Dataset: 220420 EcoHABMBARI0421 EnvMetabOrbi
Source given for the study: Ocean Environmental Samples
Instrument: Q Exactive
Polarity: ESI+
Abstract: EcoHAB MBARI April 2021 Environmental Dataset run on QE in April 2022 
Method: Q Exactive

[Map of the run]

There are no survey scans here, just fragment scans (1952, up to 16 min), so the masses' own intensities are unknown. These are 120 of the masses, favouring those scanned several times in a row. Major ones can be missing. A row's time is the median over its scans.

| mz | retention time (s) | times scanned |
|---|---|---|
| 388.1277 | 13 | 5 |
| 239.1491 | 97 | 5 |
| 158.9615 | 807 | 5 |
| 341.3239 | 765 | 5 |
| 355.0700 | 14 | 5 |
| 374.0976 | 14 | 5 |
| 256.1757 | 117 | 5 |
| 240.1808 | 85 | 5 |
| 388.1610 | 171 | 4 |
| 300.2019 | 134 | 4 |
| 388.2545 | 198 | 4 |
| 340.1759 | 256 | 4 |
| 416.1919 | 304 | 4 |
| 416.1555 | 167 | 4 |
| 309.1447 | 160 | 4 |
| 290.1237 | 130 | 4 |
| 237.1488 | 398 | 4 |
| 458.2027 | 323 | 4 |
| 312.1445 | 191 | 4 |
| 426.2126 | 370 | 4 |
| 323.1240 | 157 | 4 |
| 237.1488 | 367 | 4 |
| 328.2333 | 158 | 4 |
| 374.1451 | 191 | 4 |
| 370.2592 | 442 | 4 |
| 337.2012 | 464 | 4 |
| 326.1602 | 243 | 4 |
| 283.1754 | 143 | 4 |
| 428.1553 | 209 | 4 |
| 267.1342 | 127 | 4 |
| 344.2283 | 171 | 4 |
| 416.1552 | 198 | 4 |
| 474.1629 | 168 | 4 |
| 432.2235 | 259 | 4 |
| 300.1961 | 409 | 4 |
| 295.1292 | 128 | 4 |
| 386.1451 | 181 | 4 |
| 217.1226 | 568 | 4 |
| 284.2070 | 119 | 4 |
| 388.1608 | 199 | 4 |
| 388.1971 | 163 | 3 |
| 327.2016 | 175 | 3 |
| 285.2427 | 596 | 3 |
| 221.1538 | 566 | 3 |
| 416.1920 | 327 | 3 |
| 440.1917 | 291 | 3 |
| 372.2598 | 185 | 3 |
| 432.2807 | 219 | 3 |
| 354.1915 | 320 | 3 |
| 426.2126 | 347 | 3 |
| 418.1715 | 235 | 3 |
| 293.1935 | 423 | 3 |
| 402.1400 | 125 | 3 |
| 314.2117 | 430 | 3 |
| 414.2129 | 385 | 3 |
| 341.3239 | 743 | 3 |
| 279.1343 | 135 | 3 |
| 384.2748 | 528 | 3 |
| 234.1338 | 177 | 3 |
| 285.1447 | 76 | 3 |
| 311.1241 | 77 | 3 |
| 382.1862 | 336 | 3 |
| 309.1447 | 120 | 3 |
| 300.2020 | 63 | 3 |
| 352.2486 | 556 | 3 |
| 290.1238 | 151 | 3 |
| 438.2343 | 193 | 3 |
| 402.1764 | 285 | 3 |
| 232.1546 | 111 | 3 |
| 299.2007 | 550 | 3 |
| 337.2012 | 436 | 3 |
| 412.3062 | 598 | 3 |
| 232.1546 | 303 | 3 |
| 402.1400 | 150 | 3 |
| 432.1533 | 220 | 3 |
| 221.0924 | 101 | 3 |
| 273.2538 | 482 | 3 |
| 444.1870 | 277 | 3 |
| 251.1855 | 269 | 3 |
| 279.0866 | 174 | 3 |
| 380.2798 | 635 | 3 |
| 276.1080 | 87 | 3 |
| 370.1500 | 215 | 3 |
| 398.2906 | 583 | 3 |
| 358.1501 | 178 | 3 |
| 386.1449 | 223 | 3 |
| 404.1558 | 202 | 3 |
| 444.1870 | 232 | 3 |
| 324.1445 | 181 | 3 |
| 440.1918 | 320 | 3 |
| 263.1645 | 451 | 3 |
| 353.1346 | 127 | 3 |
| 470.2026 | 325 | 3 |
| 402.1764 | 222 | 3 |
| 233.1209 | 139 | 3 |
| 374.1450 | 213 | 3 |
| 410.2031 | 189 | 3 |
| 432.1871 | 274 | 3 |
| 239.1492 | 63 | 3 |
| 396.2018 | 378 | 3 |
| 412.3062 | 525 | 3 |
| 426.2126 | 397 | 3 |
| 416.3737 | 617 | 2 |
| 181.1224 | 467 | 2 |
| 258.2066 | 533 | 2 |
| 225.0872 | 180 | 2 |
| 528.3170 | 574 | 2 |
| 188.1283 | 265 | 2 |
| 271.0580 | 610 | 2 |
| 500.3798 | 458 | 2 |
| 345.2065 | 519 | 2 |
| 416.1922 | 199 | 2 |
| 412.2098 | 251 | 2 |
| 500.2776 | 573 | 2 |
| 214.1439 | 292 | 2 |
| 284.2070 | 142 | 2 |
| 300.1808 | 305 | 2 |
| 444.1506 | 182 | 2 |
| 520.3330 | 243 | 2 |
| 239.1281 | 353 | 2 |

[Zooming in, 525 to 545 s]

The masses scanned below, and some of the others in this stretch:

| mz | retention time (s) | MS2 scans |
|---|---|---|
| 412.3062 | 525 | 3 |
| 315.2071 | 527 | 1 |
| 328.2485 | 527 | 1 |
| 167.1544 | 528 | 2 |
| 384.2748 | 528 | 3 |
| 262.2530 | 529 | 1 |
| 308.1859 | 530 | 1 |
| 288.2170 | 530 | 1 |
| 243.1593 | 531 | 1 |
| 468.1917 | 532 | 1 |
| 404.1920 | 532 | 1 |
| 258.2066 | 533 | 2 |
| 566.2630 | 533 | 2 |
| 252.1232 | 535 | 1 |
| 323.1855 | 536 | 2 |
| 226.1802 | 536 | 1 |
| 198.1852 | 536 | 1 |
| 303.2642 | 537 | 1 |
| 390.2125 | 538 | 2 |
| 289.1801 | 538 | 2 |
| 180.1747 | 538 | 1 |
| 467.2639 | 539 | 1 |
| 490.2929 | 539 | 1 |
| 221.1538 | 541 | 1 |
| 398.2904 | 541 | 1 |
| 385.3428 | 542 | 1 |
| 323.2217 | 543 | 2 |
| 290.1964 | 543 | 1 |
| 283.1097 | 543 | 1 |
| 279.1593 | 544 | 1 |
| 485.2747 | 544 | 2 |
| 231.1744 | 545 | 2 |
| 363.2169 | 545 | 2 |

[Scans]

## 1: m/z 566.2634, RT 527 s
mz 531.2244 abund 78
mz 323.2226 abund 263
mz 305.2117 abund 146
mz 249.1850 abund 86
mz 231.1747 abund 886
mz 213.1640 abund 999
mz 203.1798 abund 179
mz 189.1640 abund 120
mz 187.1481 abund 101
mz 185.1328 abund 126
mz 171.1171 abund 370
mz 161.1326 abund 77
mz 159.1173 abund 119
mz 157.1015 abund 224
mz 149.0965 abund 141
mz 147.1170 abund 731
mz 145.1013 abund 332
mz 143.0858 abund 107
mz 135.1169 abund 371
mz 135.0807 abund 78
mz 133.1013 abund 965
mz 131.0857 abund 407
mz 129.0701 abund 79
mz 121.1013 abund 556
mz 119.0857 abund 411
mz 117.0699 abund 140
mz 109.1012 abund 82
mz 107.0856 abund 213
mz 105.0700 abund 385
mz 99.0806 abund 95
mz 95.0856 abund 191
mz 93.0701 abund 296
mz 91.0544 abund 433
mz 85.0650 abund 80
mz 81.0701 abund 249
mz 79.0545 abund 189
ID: Tentatively the lipid SQMG 16:4 (C25H40O11S, [M+NH4]+).
Fragment ions: 79.0545 C6H7+ | 81.0701 C6H9+ | 85.0650 C5H9O+ | 91.0544 C7H7+ | 93.0701 C7H9+ | 95.0856 C7H11+ | 99.0806 C6H11O+ | 105.0700 C8H9+ | 107.0856 C8H11+ | 109.1012 C8H13+ | 117.0699 C9H9+ | 119.0857 C9H11+ | 121.1013 C9H13+ | 129.0701 C10H9+ | 131.0857 C10H11+ | 133.1013 C10H13+ | 135.0807 C9H11O+ | 135.1169 C10H15+ | 143.0858 C11H11+ | 145.1013 C11H13+ | 147.1170 C11H15+ | 149.0965 C10H13O+ | 157.1015 C12H13+ | 159.1173 C12H15+ | 161.1326 C12H17+ | 171.1171 C13H15+ | 185.1328 C14H17+ | 187.1481 C14H19+ | 189.1640 C14H21+ | 203.1798 C15H23+ | 213.1640 C16H21+ | 231.1747 C16H23O+ | 249.1850 C16H25O2+ | 305.2117 C19H29O3+ | 323.2226 C19H31O4+

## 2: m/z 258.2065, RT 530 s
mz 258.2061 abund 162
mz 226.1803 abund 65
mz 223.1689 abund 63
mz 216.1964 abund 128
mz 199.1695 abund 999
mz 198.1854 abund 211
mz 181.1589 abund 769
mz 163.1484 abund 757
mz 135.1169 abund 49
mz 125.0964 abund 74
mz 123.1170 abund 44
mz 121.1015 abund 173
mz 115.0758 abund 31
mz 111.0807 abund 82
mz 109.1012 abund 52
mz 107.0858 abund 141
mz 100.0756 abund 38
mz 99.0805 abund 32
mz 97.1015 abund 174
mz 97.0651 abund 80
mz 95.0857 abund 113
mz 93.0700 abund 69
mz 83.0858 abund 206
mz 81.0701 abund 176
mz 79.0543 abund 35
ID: Ion formula C14H28NO3+; adduct and structure open.
Fragment ions: 81.0701 C6H9+ | 83.0858 C6H11+ | 93.0700 C7H9+ | 95.0857 C7H11+ | 97.0651 C6H9O+ | 97.1015 C7H13+ | 107.0858 C8H11+ | 109.1012 C8H13+ | 111.0807 C7H11O+ | 121.1015 C9H13+ | 123.1170 C9H15+ | 125.0964 C8H13O+ | 135.1169 C10H15+ | 163.1484 C12H19+ | 181.1589 C12H21O+ loss of C2H7NO2 | 198.1854 C12H24NO+ loss of C2H4O2 | 199.1695 C12H23O2+ loss of C2H5NO | 216.1964 C12H26NO2+ loss of C2H2O | 223.1689 C14H23O2+ loss of H2O + NH3 | 226.1803 C13H24NO2+ loss of CH4O | 258.2061 precursor

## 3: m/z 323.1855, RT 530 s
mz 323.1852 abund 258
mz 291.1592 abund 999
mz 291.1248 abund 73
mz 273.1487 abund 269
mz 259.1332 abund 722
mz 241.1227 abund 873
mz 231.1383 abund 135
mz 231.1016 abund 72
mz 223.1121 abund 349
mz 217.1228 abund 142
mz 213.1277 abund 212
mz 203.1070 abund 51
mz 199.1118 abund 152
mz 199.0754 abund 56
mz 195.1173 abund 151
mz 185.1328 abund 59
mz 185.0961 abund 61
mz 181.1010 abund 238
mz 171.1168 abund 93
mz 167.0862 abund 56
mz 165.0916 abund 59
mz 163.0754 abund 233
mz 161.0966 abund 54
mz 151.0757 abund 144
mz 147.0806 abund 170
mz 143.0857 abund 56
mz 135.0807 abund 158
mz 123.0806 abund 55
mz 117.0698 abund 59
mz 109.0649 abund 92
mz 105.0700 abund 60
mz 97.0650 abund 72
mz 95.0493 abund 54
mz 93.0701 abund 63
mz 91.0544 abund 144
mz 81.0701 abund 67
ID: Likely formula C18H26O5 ([M+H]+, ion C18H27O5+).
Fragment ions: 81.0701 C6H9+ | 91.0544 C7H7+ | 93.0701 C7H9+ | 95.0493 C6H7O+ | 97.0650 C6H9O+ | 105.0700 C8H9+ | 109.0649 C7H9O+ | 117.0698 C9H9+ | 123.0806 C8H11O+ | 135.0807 C9H11O+ | 143.0857 C11H11+ | 147.0806 C10H11O+ | 151.0757 C9H11O2+ | 161.0966 C11H13O+ | 163.0754 C10H11O2+ | 165.0916 C10H13O2+ | 167.0862 C13H11+ | 171.1168 C13H15+ | 185.1328 C14H17+ | 195.1173 C15H15+ | 203.1070 C13H15O2+ | 213.1277 C15H17O+ | 217.1228 C14H17O2+ | 223.1121 C16H15O+ | 231.1383 C15H19O2+ loss of C3H8O3 | 241.1227 C16H17O2+ | 259.1332 C16H19O3+ | 273.1487 C17H21O3+ | 291.1592 C17H23O4+ loss of CH4O | 323.1852 precursor

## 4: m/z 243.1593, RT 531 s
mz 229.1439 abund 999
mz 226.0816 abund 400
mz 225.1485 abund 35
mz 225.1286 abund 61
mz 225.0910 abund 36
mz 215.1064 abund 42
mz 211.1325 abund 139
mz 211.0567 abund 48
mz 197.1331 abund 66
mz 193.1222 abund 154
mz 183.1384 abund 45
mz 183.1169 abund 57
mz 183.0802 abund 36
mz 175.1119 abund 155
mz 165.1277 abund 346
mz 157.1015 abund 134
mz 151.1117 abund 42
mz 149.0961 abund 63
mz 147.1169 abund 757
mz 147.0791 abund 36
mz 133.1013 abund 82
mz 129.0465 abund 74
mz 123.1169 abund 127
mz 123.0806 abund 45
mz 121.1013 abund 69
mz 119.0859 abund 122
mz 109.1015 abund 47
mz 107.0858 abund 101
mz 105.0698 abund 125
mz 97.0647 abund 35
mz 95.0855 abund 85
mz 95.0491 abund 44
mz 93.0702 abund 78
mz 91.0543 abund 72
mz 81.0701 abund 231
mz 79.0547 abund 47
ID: Tentatively the lipid FA 12:2;O2 methyl ester (C13H22O4, [M+H]+).
Fragment ions: 79.0547 C6H7+ | 81.0701 C6H9+ | 91.0543 C7H7+ | 93.0702 C7H9+ | 95.0491 C6H7O+ | 95.0855 C7H11+ | 105.0698 C8H9+ | 107.0858 C8H11+ | 109.1015 C8H13+ | 119.0859 C9H11+ | 121.1013 C9H13+ | 123.0806 C8H11O+ | 123.1169 C9H15+ | 133.1013 C10H13+ | 147.1169 C11H15+ | 149.0961 C10H13O+ | 151.1117 C10H15O+ loss of C3H8O3 | 157.1015 C12H13+ | 165.1277 C11H17O+ loss of C2H6O3 | 175.1119 C12H15O+ | 183.1384 C11H19O2+ loss of C2H4O2 | 193.1222 C12H17O2+ | 211.1325 C12H19O3+ loss of CH4O | 229.1439 C12H21O4+ loss of CH2

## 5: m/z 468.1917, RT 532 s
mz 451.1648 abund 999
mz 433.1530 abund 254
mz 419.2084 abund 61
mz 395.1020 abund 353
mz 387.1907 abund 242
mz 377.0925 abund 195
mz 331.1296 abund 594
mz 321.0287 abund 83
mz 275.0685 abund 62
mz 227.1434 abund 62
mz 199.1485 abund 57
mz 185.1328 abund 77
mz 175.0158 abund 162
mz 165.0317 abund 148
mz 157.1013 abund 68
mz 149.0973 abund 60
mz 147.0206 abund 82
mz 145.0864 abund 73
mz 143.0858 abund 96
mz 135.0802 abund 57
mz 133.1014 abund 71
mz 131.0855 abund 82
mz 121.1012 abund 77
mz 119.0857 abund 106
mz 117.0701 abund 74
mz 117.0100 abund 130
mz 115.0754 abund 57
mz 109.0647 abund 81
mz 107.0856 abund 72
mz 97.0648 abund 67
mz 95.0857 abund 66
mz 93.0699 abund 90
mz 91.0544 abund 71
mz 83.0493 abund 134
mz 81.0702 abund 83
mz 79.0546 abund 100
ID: Mass differences fit NH3 to 451.1648. Fragments with one fitting formula: 157.1013 C12H13+, 145.0864 C7H13O3+, 143.0858 C11H11+, 133.1014 C10H13+, 131.0855 C10H11+, 121.1012 C9H13+, 119.0857 C9H11+, 117.0701 C9H9+, 115.0754 C6H11O2+, 109.0647 C7H9O+, 107.0856 C8H11+, 97.0648 C6H9O+, 95.0857 C7H11+, 93.0699 C7H9+, 91.0544 C7H7+, 83.0493 C5H7O+, 81.0702 C6H9+, 79.0546 C6H7+.

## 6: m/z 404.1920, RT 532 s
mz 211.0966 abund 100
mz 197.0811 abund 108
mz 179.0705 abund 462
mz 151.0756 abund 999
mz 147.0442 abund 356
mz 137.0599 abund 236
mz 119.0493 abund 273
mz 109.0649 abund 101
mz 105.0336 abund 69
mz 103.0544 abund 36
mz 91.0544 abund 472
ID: Likely formula C18H26O9 ([M+NH4]+, ion C18H30NO9+).
Fragment ions: 91.0544 C7H7+ | 105.0336 C7H5O+ | 109.0649 C7H9O+ | 119.0493 C8H7O+ | 137.0599 C8H9O2+ | 147.0442 C9H7O2+ | 151.0756 C9H11O2+ | 179.0705 C10H11O3+ | 197.0811 C10H13O4+ | 211.0966 C11H15O4+

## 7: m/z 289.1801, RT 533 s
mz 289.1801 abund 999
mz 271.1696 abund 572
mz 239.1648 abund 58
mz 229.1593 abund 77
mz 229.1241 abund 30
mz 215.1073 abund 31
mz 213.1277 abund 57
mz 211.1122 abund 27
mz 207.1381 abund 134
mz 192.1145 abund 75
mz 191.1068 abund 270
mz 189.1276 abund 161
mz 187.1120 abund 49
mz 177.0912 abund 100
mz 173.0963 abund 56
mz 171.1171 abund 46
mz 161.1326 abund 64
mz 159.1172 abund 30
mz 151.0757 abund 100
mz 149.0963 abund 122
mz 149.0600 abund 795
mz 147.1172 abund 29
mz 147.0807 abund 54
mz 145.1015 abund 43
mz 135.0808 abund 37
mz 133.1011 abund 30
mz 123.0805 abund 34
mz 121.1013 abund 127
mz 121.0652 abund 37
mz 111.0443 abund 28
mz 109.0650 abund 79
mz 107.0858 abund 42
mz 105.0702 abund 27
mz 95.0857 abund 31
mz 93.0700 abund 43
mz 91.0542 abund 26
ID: Ion formula C18H25O3+; adduct and structure open.
Fragment ions: 93.0700 C7H9+ | 107.0858 C8H11+ | 109.0650 C7H9O+ | 121.0652 C8H9O+ | 121.1013 C9H13+ | 123.0805 C8H11O+ | 135.0808 C9H11O+ | 145.1015 C11H13+ | 147.0807 C10H11O+ | 149.0600 C9H9O2+ | 149.0963 C10H13O+ | 151.0757 C9H11O2+ | 161.1326 C12H17+ | 171.1171 C13H15+ | 173.0963 C12H13O+ | 177.0912 C11H13O2+ | 187.1120 C13H15O+ | 189.1276 C13H17O+ | 191.1068 C12H15O2+ loss of C6H10O | 207.1381 C13H19O2+ loss of C5H6O | 213.1277 C15H17O+ loss of C3H8O2 | 229.1593 C16H21O+ loss of C2H4O2 | 239.1648 C14H23O3+ loss of C4H2 | 271.1696 C18H23O2+ loss of H2O | 289.1801 precursor

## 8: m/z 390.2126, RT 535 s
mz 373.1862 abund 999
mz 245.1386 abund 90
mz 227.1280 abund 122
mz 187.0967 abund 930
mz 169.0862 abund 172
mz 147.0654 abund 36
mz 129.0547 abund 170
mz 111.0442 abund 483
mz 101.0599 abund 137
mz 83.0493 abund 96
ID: Ion formula C18H32NO8+; adduct and structure open.
Fragment ions: 83.0493 C5H7O+ | 101.0599 C5H9O2+ | 111.0442 C6H7O2+ | 129.0547 C6H9O3+ | 169.0862 C9H13O3+ | 187.0967 C9H15O4+ | 227.1280 C12H19O4+ | 245.1386 C12H21O5+ | 373.1862 C18H29O8+ loss of NH3

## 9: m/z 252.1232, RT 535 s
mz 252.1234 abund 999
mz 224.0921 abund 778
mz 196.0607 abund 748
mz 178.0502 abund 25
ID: [M+H]+ of C13H17NO4, probably CCOC(=O)c1cc(C(=O)OCC)c(C)nc1C.
Ranked candidates for C13H17NO4 [M+H]+: CCOC(=O)c1cc(C(=O)OCC)c(C)nc1C (0.73) | diethyl 2-ethylpyridine-3,5-dicarboxylate, CCOC(=O)c1cnc(CC)c(C(=O)OCC)c1 (0.08) | not listed (0.19)
Fragment ions: 196.0607 C9H10NO4+ loss of C4H8 | 224.0921 C11H14NO4+ loss of C2H4 | 252.1234 precursor

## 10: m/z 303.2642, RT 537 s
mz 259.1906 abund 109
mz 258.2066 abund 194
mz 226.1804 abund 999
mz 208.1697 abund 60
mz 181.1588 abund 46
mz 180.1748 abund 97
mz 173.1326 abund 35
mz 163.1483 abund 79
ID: Best ion formula, uncertain: C16H35N2O3+.
Fragment ions: 163.1483 C12H19+ | 208.1697 C13H22NO+ | 226.1804 C13H24NO2+ | 258.2066 C14H28NO3+ loss of C2H7N

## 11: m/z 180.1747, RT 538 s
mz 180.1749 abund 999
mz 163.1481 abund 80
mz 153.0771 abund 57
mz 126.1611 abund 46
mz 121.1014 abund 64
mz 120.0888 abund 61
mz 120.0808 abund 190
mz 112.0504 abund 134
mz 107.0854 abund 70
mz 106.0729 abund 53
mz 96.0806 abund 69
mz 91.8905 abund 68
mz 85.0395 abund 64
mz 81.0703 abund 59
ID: Ion formula C12H22N+; adduct and structure open. May be an in-source fragment.

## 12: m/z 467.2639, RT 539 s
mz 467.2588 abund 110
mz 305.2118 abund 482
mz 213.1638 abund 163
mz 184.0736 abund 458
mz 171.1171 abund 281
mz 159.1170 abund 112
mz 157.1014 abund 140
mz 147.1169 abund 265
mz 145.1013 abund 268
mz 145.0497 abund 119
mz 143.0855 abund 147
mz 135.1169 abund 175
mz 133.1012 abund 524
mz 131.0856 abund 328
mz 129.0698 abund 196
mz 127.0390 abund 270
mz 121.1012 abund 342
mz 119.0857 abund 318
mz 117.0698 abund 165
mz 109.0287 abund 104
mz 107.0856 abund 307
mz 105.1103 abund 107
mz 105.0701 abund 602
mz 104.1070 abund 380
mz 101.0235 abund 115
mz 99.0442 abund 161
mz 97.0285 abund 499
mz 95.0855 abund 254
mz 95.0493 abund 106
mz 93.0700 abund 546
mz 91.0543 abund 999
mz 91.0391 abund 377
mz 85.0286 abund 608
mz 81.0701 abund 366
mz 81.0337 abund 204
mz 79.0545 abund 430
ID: Mass differences fit C6H10O5 to 305.2118. Fragments with one fitting formula: 171.1171 C13H15+, 159.1170 C12H15+, 157.1014 C12H13+, 147.1169 C11H15+, 145.1013 C11H13+, 145.0497 C6H9O4+, 143.0855 C11H11+, 135.1169 C10H15+, 133.1012 C10H13+, 131.0856 C10H11+, 129.0698 C10H9+, 127.0390 C6H7O3+, 121.1012 C9H13+, 119.0857 C9H11+, 117.0698 C9H9+, 109.0287 C6H5O2+, 107.0856 C8H11+, 105.0701 C8H9+, 104.1070 C5H14NO+, 101.0235 C4H5O3+, 99.0442 C5H7O2+, 97.0285 C5H5O2+, 95.0855 C7H11+, 95.0493 C6H7O+, 93.0700 C7H9+, 91.0543 C7H7+, 91.0391 C3H7O3+, 85.0286 C4H5O2+, 81.0701 C6H9+, 81.0337 C5H5O+, 79.0545 C6H7+. Often a marker: 104.1070 (choline), 91.0543 (benzyl or tropylium); isomers are possible.

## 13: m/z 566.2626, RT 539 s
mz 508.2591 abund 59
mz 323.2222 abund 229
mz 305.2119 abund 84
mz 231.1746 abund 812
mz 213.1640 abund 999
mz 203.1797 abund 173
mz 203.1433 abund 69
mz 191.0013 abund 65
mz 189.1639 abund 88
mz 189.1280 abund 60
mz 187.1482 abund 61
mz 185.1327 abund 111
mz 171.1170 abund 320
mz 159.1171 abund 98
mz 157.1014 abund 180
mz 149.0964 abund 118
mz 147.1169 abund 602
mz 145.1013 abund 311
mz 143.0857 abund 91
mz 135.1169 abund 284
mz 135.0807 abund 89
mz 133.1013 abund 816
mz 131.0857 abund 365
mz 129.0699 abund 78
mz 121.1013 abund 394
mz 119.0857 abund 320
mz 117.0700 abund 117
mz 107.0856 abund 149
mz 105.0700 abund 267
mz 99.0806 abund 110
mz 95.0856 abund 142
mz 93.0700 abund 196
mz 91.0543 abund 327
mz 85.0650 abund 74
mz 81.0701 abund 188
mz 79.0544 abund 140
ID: Tentatively the lipid SQMG 16:4 (C25H40O11S, [M+NH4]+).
Fragment ions: 79.0544 C6H7+ | 81.0701 C6H9+ | 85.0650 C5H9O+ | 91.0543 C7H7+ | 93.0700 C7H9+ | 95.0856 C7H11+ | 99.0806 C6H11O+ | 105.0700 C8H9+ | 107.0856 C8H11+ | 117.0700 C9H9+ | 119.0857 C9H11+ | 121.1013 C9H13+ | 129.0699 C10H9+ | 131.0857 C10H11+ | 133.1013 C10H13+ | 135.0807 C9H11O+ | 135.1169 C10H15+ | 143.0857 C11H11+ | 145.1013 C11H13+ | 147.1169 C11H15+ | 149.0964 C10H13O+ | 157.1014 C12H13+ | 159.1171 C12H15+ | 171.1170 C13H15+ | 185.1327 C14H17+ | 187.1482 C14H19+ | 189.1280 C13H17O+ | 189.1639 C14H21+ | 191.0013 C6H7O5S+ | 203.1433 C14H19O+ | 203.1797 C15H23+ | 213.1640 C16H21+ | 231.1746 C16H23O+ | 305.2119 C19H29O3+ | 323.2222 C19H31O4+ | 508.2591 C23H42NO9S+ loss of C2H2O2

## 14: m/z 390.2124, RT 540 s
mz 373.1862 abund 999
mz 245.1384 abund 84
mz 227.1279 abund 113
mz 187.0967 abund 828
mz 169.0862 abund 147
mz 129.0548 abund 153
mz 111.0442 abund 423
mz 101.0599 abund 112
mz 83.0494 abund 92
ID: Ion formula C18H32NO8+; adduct and structure open.
Fragment ions: 83.0494 C5H7O+ | 101.0599 C5H9O2+ | 111.0442 C6H7O2+ | 129.0548 C6H9O3+ | 169.0862 C9H13O3+ | 187.0967 C9H15O4+ | 227.1279 C12H19O4+ | 245.1384 C12H21O5+ | 373.1862 C18H29O8+ loss of NH3

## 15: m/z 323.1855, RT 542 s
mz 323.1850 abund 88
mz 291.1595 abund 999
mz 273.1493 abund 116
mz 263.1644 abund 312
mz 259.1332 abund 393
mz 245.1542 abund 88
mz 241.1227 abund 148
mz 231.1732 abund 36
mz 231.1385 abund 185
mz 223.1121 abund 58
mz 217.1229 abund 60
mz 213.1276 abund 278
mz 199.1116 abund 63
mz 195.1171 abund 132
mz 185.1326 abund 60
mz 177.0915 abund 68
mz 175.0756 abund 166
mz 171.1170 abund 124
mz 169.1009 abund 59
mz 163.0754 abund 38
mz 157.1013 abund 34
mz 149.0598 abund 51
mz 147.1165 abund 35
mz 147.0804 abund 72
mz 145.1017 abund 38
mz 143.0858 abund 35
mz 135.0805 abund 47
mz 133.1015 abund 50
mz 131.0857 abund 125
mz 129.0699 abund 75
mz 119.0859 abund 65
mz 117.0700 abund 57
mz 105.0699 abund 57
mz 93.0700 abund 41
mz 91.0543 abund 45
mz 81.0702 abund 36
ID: Likely formula C18H26O5 ([M+H]+, ion C18H27O5+).
Fragment ions: 91.0543 C7H7+ | 93.0700 C7H9+ | 105.0699 C8H9+ | 117.0700 C9H9+ | 119.0859 C9H11+ | 129.0699 C10H9+ | 131.0857 C10H11+ | 133.1015 C10H13+ | 135.0805 C9H11O+ | 147.0804 C10H11O+ | 149.0598 C9H9O2+ | 169.1009 C13H13+ | 171.1170 C13H15+ | 175.0756 C11H11O2+ | 177.0915 C11H13O2+ | 185.1326 C14H17+ | 195.1171 C15H15+ | 213.1276 C15H17O+ | 217.1229 C14H17O2+ | 223.1121 C16H15O+ | 231.1385 C15H19O2+ loss of C3H8O3 | 241.1227 C16H17O2+ | 245.1542 C16H21O2+ loss of C2H6O3 | 259.1332 C16H19O3+ | 263.1644 C16H23O3+ loss of C2H4O2 | 273.1493 C17H21O3+ | 291.1595 C17H23O4+ loss of CH4O | 323.1850 precursor

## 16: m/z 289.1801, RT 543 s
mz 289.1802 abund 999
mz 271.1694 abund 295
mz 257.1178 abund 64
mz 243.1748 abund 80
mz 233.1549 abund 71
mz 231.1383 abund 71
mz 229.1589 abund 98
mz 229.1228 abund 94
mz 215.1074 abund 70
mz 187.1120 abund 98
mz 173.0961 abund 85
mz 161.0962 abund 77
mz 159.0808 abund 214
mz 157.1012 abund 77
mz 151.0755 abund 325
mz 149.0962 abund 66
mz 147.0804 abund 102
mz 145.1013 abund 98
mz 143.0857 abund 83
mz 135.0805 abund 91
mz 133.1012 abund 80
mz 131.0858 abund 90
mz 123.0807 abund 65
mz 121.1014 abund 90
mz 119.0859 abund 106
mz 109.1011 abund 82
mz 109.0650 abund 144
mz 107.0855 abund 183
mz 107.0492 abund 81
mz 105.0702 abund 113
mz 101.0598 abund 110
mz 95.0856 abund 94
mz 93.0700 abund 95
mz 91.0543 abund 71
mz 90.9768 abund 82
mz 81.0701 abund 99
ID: Ion formula C18H25O3+; adduct and structure open.
Fragment ions: 81.0701 C6H9+ | 91.0543 C7H7+ | 93.0700 C7H9+ | 95.0856 C7H11+ | 101.0598 C5H9O2+ | 105.0702 C8H9+ | 107.0492 C7H7O+ | 107.0855 C8H11+ | 109.0650 C7H9O+ | 109.1011 C8H13+ | 119.0859 C9H11+ | 121.1014 C9H13+ | 123.0807 C8H11O+ | 131.0858 C10H11+ | 133.1012 C10H13+ | 135.0805 C9H11O+ | 143.0857 C11H11+ | 145.1013 C11H13+ | 147.0804 C10H11O+ | 149.0962 C10H13O+ | 151.0755 C9H11O2+ | 157.1012 C12H13+ | 159.0808 C11H11O+ | 161.0962 C11H13O+ | 173.0961 C12H13O+ | 187.1120 C13H15O+ | 215.1074 C14H15O2+ loss of C4H10O | 229.1228 C15H17O2+ loss of C3H8O | 229.1589 C16H21O+ loss of C2H4O2 | 231.1383 C15H19O2+ loss of C3H6O | 233.1549 C15H21O2+ loss of C3H4O | 243.1748 C17H23O+ loss of CH2O2 | 271.1694 C18H23O2+ loss of H2O | 289.1802 precursor

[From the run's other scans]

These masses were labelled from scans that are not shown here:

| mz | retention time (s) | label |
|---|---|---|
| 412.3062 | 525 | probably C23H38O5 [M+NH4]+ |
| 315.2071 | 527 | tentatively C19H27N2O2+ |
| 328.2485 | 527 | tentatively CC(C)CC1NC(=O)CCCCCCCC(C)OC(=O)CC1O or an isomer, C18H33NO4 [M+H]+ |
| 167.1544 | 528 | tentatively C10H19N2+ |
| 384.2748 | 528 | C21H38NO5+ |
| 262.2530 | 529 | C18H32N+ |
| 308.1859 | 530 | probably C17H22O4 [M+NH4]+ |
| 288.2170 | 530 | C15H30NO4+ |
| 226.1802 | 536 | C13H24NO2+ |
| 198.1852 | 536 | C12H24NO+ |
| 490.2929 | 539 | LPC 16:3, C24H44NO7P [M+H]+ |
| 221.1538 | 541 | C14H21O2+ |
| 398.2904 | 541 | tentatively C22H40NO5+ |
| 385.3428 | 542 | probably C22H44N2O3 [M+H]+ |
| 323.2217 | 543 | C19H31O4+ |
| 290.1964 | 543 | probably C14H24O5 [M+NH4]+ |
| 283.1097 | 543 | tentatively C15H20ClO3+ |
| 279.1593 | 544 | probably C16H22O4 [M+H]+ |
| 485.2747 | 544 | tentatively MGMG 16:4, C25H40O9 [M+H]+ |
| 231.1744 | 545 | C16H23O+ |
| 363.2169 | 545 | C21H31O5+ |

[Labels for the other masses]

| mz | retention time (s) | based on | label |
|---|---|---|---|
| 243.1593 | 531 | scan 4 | tentatively FA 12:2;O2 methyl ester, C13H22O4 [M+H]+ |
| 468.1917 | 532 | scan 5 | unknown |
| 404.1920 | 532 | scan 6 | probably C18H26O9 [M+NH4]+ |
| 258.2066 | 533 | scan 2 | C14H28NO3+ |
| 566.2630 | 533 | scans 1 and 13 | tentatively SQMG 16:4, C25H40O11S [M+NH4]+ |
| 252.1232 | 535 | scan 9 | likely CCOC(=O)c1cc(C(=O)OCC)c(C)nc1C, C13H17NO4 [M+H]+ |
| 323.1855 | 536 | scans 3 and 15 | probably C18H26O5 [M+H]+ |
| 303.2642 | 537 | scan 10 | tentatively C16H35N2O3+ |
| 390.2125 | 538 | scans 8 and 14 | C18H32NO8+ |
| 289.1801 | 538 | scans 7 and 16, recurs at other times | C18H25O3+ (perhaps background, or a peak's tail) |
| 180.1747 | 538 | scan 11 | probably C12H22N+ |
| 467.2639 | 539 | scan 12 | unknown |